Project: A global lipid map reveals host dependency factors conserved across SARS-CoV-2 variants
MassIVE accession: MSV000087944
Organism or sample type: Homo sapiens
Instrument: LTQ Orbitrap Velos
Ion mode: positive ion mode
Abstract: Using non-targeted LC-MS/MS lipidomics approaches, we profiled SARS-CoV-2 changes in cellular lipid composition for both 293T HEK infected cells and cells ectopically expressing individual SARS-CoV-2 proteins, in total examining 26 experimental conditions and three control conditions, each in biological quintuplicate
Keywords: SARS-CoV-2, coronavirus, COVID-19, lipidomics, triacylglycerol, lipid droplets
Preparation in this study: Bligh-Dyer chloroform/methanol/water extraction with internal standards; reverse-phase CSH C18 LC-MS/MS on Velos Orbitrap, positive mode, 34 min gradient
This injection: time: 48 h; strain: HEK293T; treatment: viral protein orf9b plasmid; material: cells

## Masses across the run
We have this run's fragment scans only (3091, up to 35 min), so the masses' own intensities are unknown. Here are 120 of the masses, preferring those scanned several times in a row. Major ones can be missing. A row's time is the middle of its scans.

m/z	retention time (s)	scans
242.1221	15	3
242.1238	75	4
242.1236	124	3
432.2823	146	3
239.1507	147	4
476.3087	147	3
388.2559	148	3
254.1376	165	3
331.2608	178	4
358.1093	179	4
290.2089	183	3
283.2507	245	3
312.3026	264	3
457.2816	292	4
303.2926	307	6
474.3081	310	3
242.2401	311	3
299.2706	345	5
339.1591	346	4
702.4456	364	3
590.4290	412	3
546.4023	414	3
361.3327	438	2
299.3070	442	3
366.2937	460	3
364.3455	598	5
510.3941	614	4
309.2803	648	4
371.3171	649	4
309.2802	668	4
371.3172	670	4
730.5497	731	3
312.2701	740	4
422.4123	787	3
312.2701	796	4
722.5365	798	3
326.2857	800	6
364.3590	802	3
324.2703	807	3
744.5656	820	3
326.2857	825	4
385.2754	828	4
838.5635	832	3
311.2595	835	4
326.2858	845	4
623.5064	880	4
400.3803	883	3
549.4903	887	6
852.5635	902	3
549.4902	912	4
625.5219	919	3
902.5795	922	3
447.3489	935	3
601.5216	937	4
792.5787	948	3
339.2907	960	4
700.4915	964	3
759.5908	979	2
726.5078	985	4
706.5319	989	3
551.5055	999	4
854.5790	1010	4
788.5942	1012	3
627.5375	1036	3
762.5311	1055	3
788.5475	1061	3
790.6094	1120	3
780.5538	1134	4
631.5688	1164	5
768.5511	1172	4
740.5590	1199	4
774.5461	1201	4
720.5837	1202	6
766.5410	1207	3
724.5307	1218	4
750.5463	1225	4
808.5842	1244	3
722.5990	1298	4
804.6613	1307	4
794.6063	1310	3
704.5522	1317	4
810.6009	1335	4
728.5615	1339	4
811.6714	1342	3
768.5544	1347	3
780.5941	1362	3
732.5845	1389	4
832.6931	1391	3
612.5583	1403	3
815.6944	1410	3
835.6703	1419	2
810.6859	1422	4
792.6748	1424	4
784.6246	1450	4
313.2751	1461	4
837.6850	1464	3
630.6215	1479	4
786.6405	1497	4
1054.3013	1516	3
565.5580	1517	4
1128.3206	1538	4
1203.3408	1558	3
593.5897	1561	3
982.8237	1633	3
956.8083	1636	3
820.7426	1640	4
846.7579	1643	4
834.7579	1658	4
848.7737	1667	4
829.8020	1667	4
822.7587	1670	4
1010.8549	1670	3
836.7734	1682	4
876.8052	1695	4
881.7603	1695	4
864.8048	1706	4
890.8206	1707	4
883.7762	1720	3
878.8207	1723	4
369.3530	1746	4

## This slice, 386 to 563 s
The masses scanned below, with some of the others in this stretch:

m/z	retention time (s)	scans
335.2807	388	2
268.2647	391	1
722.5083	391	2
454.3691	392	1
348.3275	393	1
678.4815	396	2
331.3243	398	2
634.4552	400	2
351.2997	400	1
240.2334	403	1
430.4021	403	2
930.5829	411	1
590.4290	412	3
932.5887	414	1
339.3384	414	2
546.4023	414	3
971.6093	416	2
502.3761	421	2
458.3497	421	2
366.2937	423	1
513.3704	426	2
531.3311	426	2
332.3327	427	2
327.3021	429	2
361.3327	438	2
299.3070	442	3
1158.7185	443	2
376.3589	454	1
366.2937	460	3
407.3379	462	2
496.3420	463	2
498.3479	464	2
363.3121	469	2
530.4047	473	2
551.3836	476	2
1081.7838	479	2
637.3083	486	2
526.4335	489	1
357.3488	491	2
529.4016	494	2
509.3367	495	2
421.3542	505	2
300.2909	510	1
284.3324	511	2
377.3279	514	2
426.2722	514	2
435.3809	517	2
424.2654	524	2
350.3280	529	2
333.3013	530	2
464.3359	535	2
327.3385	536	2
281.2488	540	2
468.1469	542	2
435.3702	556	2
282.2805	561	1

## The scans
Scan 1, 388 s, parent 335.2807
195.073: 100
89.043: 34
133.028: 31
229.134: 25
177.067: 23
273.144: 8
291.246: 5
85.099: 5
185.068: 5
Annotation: Composition C18H39O5+; not identified further. This scan alone may not settle the call. Much of the strong signal is not assigned to this ion.

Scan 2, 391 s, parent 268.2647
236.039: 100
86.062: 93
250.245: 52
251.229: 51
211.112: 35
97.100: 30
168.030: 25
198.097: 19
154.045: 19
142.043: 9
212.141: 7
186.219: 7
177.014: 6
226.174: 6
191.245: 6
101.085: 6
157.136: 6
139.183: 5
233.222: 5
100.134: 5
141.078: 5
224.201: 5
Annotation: Ion formula probably C17H34NO+. This scan alone may not settle the call. Much of the strong signal is not assigned to this ion.

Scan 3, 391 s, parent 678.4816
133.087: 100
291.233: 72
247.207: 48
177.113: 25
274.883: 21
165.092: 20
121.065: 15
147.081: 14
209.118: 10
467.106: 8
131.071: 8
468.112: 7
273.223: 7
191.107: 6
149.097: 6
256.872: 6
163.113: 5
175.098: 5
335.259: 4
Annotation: Tentatively CCCCCCCCCc1ccc(OCCOCCOCCOCCOCCOCCOCCOCCOCCOCCO)cc1 or a related isomer (C35H64O11, [M+NH4]+). Likely class: Phenol ethers.
Fragment ions:
335.259: C21H35O3+
291.233: C19H31O2+
273.223: C19H29O+
247.207: C17H27O+
209.118: C12H17O3+
191.107: C12H15O2+
177.113: C8H17O4+
175.098: C8H15O4+
165.092: C10H13O2+
163.113: C11H15O+
149.097: C10H13O+
147.081: C10H11O+
133.087: C6H13O3+
131.071: C6H11O3+
121.065: C8H9O+
Possible structures for C35H64O11 [M+NH4]+ (probability):
34% CCCCCCCCCc1ccc(OCCOCCOCCOCCOCCOCCOCCOCCOCCOCCO)cc1
6% CC(C)CC(C)CC(C)c1ccc(OCCOCCOCCOCCOCCOCCOCCOCCOCCOCCO)cc1
6% CCC(C)CCC(CC)c1ccc(OCCOCCOCCOCCOCCOCCOCCOCCOCCOCCO)cc1
4% CCCCCCC(C)(C)c1ccc(OCCOCCOCCOCCOCCOCCOCCOCCOCCOCCO)cc1
3% CC(C)CCCCCCc1ccc(OCCOCCOCCOCCOCCOCCOCCOCCOCCOCCO)cc1
47% something else

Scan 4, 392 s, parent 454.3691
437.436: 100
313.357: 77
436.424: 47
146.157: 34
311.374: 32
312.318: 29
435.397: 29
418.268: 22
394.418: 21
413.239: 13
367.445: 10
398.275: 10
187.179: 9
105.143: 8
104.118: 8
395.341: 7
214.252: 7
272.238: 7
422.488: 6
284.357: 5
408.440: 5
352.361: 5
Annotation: Ion formula probably C30H48NO2+. This scan alone may not settle the call. Much of the strong signal is not assigned to this ion.

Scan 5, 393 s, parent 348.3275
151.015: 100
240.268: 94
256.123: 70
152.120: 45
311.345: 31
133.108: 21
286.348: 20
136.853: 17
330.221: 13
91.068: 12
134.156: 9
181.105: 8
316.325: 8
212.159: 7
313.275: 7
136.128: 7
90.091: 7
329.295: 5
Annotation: Ion formula probably C23H42NO+. This scan alone may not settle the call. Much of the strong signal is not assigned to this ion.

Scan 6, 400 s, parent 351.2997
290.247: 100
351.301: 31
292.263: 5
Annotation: Ion formula probably C19H40N2NaO2+. Likely class: Fatty Acyls.
Fragment ions:
351.301: precursor
292.263: C17H35NNaO+ loss of C2H5NO
290.247: C17H33NNaO+ loss of C2H7NO

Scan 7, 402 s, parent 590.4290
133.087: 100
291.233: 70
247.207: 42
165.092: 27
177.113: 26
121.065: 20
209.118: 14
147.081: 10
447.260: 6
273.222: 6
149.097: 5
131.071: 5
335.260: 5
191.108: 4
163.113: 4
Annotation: Tentatively CCCCCCCCCc1ccc(OCCOCCOCCOCCOCCOCCOCCOCCO)cc1 or a related isomer (C31H56O9, [M+NH4]+).
Fragment ions:
447.260: C22H39O9+
291.233: C19H31O2+
273.222: C19H29O+
247.207: C17H27O+
209.118: C12H17O3+
191.108: C12H15O2+
165.092: C10H13O2+
163.113: C11H15O+
149.097: C10H13O+
147.081: C10H11O+
131.071: C6H11O3+
121.065: C8H9O+
Possible structures for C31H56O9 [M+NH4]+ (probability):
32% CCCCCCCCCc1ccc(OCCOCCOCCOCCOCCOCCOCCOCCO)cc1
6% CCCCCCC(C)(C)c1ccc(OCCOCCOCCOCCOCCOCCOCCOCCO)cc1
4% CCC(C)CCC(CC)c1ccc(OCCOCCOCCOCCOCCOCCOCCOCCO)cc1
4% CCCCC(CCCC)c1ccc(OCCOCCOCCOCCOCCOCCOCCOCCO)cc1
3% CCCCCC(C)(CC)c1ccc(OCCOCCOCCOCCOCCOCCOCCOCCO)cc1
51% something else

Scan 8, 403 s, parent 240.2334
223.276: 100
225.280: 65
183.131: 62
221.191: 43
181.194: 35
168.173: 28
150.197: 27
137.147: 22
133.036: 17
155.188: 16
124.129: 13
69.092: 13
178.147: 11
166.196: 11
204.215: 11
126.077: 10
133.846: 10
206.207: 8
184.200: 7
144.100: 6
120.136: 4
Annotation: Ion formula probably C15H30NO+. This scan alone may not settle the call. Much of the strong signal is not assigned to this ion.

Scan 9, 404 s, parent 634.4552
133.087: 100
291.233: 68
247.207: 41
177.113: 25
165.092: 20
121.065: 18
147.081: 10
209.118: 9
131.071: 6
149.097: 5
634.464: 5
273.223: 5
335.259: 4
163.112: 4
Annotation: Tentatively Nonoxynol-9, CCCCCCCCCc1ccc(OCCOCCOCCOCCOCCOCCOCCOCCOCCO)cc1 (C33H60O10, [M+NH4]+). Likely class: Phenol ethers.
Fragment ions:
335.259: C21H35O3+
291.233: C19H31O2+
273.223: C19H29O+
247.207: C17H27O+
209.118: C12H17O3+
177.113: C8H17O4+
165.092: C10H13O2+
163.112: C11H15O+
149.097: C10H13O+
147.081: C10H11O+
133.087: C6H13O3+
131.071: C6H11O3+
121.065: C8H9O+
Possible structures for C33H60O10 [M+NH4]+ (probability):
52% Nonoxynol-9, CCCCCCCCCc1ccc(OCCOCCOCCOCCOCCOCCOCCOCCOCCO)cc1
7% CCC(C)CCC(CC)c1ccc(OCCOCCOCCOCCOCCOCCOCCOCCOCCO)cc1
6% CCC(C)CC(C)(CC)c1ccc(OCCOCCOCCOCCOCCOCCOCCOCCOCCO)cc1
5% CCCCCCC(C)(C)c1ccc(OCCOCCOCCOCCOCCOCCOCCOCCOCCO)cc1
30% something else

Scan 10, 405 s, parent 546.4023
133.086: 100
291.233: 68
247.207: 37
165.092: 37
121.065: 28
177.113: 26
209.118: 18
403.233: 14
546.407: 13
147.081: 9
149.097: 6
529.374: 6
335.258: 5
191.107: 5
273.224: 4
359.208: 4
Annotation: Tentatively CCCCCCCCCc1ccc(OCCOCCOCCOCCOCCOCCOCCO)cc1 or a related isomer (C29H52O8, [M+NH4]+).
Fragment ions:
546.407: precursor
529.374: C29H53O8+ loss of NH3
403.233: C20H35O8+
359.208: C18H31O7+
291.233: C19H31O2+
247.207: C17H27O+
209.118: C12H17O3+
191.107: C12H15O2+
165.092: C10H13O2+
149.097: C10H13O+
147.081: C10H11O+
121.065: C8H9O+
Possible structures for C29H52O8 [M+NH4]+ (probability):
21% CCCCCCCCCc1ccc(OCCOCCOCCOCCOCCOCCOCCO)cc1
17% CCCCCCC(C)(C)c1ccc(OCCOCCOCCOCCOCCOCCOCCO)cc1
62% something else

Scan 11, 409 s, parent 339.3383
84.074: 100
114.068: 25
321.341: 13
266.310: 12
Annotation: Composition C21H43N2O+; not identified further. This scan alone may not settle the call. Much of the strong signal is not assigned to this ion.

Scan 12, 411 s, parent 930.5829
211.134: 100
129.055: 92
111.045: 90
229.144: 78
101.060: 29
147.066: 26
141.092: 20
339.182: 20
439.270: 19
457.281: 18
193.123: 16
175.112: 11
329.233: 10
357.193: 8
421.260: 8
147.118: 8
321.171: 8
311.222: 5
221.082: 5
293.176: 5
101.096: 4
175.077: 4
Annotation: Ion C48H84NO16+, likely [M+NH4]+ of C48H80O16; structure open.
Fragment ions:
457.281: C24H41O8+
439.270: C24H39O7+
421.260: C24H37O6+
357.193: C18H29O7+
339.182: C18H27O6+
329.233: C18H33O5+
321.171: C18H25O5+
311.222: C18H31O4+
293.176: C17H25O4+
229.144: C12H21O4+
221.082: C12H13O4+
211.134: C12H19O3+
193.123: C12H17O2+
175.112: C12H15O+
175.077: C11H11O2+
147.118: C11H15+
147.066: C6H11O4+
141.092: C8H13O2+
129.055: C6H9O3+
111.045: C6H7O2+
101.096: C6H13O+
101.060: C5H9O2+

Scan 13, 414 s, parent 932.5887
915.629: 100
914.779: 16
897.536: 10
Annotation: Ion formula probably C48H84NO16+. What was isolated is the M+2 isotope of that ion.

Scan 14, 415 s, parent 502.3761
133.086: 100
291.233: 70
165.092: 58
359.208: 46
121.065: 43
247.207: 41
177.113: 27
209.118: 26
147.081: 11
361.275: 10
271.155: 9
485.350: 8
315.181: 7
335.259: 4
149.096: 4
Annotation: Tentatively CCCCCCCCCc1ccc(OCCOCCOCCOCCOCCOCCO)cc1 or a related isomer (C27H48O7, [M+NH4]+). Likely class: Benzene and substituted derivatives.
Fragment ions:
485.350: C27H49O7+ loss of NH3
359.208: C18H31O7+
315.181: C16H27O6+
271.155: C14H23O5+
247.207: C17H27O+
209.118: C12H17O3+
165.092: C10H13O2+
149.096: C10H13O+
147.081: C10H11O+
121.065: C8H9O+
Possible structures for C27H48O7 [M+NH4]+ (probability):
37% CCCCCCCCCc1ccc(OCCOCCOCCOCCOCCOCCO)cc1
29% CCCCCCC(C)(C)c1ccc(OCCOCCOCCOCCOCCOCCO)cc1
4% CCC(C)CCC(CC)c1ccc(OCCOCCOCCOCCOCCOCCO)cc1
30% something else

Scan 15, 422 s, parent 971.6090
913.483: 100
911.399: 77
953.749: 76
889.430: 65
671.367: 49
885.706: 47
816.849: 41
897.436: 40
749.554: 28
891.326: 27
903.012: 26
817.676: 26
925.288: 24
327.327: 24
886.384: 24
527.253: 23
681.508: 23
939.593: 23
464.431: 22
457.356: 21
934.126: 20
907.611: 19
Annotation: Ion formula probably C50H87N2O16+. Another ion of the same compound would help confirm this. Much of the strong signal is not assigned to this ion.

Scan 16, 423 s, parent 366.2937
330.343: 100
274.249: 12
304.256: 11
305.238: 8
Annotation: Composition C23H41ClN+; not identified further. This scan alone may not settle the call. Much of the strong signal is not assigned to this ion.

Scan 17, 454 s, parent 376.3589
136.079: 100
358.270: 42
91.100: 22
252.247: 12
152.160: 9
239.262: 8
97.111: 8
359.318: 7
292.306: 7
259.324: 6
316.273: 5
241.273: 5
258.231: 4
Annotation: Ion formula probably C25H46NO+. Much of the strong signal is not assigned to this ion.

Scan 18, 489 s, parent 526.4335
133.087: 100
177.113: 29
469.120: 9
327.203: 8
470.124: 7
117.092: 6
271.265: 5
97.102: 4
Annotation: Ion C27H60NO8+, likely [M+NH4]+ of C27H56O8; structure open. Likely class: Organooxygen compounds.
Fragment ions:
327.203: C14H31O8+
271.265: C17H35O2+
117.092: C6H13O2+
97.102: C7H13+
Possible structures for C27H56O8 [M+NH4]+ (probability):
23% CCCCCCCCCCCCCOCCOCCOCCOCCOCCOCCOCCO
15% CC(C)CCCCCCCCCCOCCOCCOCCOCCOCCOCCOCCO
62% something else

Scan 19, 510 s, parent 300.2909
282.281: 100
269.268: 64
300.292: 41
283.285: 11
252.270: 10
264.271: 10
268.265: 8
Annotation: Ion C18H38NO2+, likely [M+H]+ of C18H37NO2; structure open.
Fragment ions:
300.292: precursor
282.281: C18H36NO+ loss of H2O
268.265: C17H34NO+ loss of CH4O
264.271: C18H34N+ loss of 2 H2O
252.270: C17H34N+ loss of CH4O2

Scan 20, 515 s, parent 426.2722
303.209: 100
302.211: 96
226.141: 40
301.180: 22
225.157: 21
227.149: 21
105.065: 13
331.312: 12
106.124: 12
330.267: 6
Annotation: Not annotated.

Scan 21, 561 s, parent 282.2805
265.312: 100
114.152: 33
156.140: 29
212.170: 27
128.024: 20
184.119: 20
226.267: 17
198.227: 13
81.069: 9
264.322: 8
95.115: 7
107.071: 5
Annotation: Ion formula probably C18H36NO+. Much of the strong signal is not assigned to this ion.

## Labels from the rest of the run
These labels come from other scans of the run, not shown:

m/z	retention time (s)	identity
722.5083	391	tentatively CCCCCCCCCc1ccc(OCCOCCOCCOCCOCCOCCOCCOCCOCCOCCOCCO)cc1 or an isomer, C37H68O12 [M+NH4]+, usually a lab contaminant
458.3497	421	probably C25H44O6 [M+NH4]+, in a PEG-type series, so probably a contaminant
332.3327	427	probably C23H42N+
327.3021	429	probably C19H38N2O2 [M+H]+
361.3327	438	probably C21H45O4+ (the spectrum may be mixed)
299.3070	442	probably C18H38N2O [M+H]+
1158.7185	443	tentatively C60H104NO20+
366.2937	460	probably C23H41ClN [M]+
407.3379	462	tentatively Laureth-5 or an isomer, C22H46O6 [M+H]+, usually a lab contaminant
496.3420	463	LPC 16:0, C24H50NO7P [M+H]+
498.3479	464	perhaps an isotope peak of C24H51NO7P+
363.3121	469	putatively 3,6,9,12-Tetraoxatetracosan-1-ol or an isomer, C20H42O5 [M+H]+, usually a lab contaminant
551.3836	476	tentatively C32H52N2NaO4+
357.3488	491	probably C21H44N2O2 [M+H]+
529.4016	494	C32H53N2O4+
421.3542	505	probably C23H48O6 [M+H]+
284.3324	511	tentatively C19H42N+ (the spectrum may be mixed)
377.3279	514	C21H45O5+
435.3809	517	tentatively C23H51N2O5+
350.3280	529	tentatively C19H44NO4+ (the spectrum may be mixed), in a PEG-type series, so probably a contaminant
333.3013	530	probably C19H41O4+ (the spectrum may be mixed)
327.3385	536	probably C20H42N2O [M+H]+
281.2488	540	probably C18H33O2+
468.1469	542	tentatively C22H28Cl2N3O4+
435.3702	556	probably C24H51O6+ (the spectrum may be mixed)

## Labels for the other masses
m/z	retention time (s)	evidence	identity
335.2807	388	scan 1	probably C18H39O5+ (the spectrum may be mixed)
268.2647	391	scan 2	tentatively C17H34NO+ (the spectrum may be mixed)
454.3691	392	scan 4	tentatively C30H48NO2+ (the spectrum may be mixed)
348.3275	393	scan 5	tentatively C23H42NO+ (the spectrum may be mixed)
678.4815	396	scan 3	tentatively CCCCCCCCCc1ccc(OCCOCCOCCOCCOCCOCCOCCOCCOCCOCCO)cc1 or an isomer, C35H64O11 [M+NH4]+, usually a lab contaminant
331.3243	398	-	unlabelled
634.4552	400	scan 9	tentatively Nonoxynol-9, C33H60O10 [M+NH4]+, usually a lab contaminant
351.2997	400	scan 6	tentatively C19H40N2NaO2+
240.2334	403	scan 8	tentatively C15H30NO+ (the spectrum may be mixed)
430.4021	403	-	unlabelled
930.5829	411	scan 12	probably C48H80O16 [M+NH4]+
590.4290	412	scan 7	tentatively CCCCCCCCCc1ccc(OCCOCCOCCOCCOCCOCCOCCOCCO)cc1 or an isomer, C31H56O9 [M+NH4]+, usually a lab contaminant
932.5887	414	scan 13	perhaps an isotope peak of C48H84NO16+
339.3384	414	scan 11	probably C21H43N2O+ (the spectrum may be mixed)
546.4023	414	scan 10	tentatively CCCCCCCCCc1ccc(OCCOCCOCCOCCOCCOCCOCCO)cc1 or an isomer, C29H52O8 [M+NH4]+, usually a lab contaminant
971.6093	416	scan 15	tentatively C50H87N2O16+ (the spectrum may be mixed)
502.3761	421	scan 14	tentatively CCCCCCCCCc1ccc(OCCOCCOCCOCCOCCOCCO)cc1 or an isomer, C27H48O7 [M+NH4]+, usually a lab contaminant
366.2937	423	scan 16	probably C23H41ClN+ (the spectrum may be mixed)
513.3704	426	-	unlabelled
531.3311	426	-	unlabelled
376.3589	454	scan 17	tentatively C25H46NO+ (the spectrum may be mixed)
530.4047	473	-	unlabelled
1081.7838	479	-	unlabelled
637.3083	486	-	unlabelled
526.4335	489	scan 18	probably C27H56O8 [M+NH4]+, in a PEG-type series, so probably a contaminant
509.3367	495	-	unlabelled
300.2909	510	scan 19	probably C18H37NO2 [M+H]+
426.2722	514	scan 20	unlabelled
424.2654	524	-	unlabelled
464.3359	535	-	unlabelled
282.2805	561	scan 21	tentatively C18H36NO+ (the spectrum may be mixed)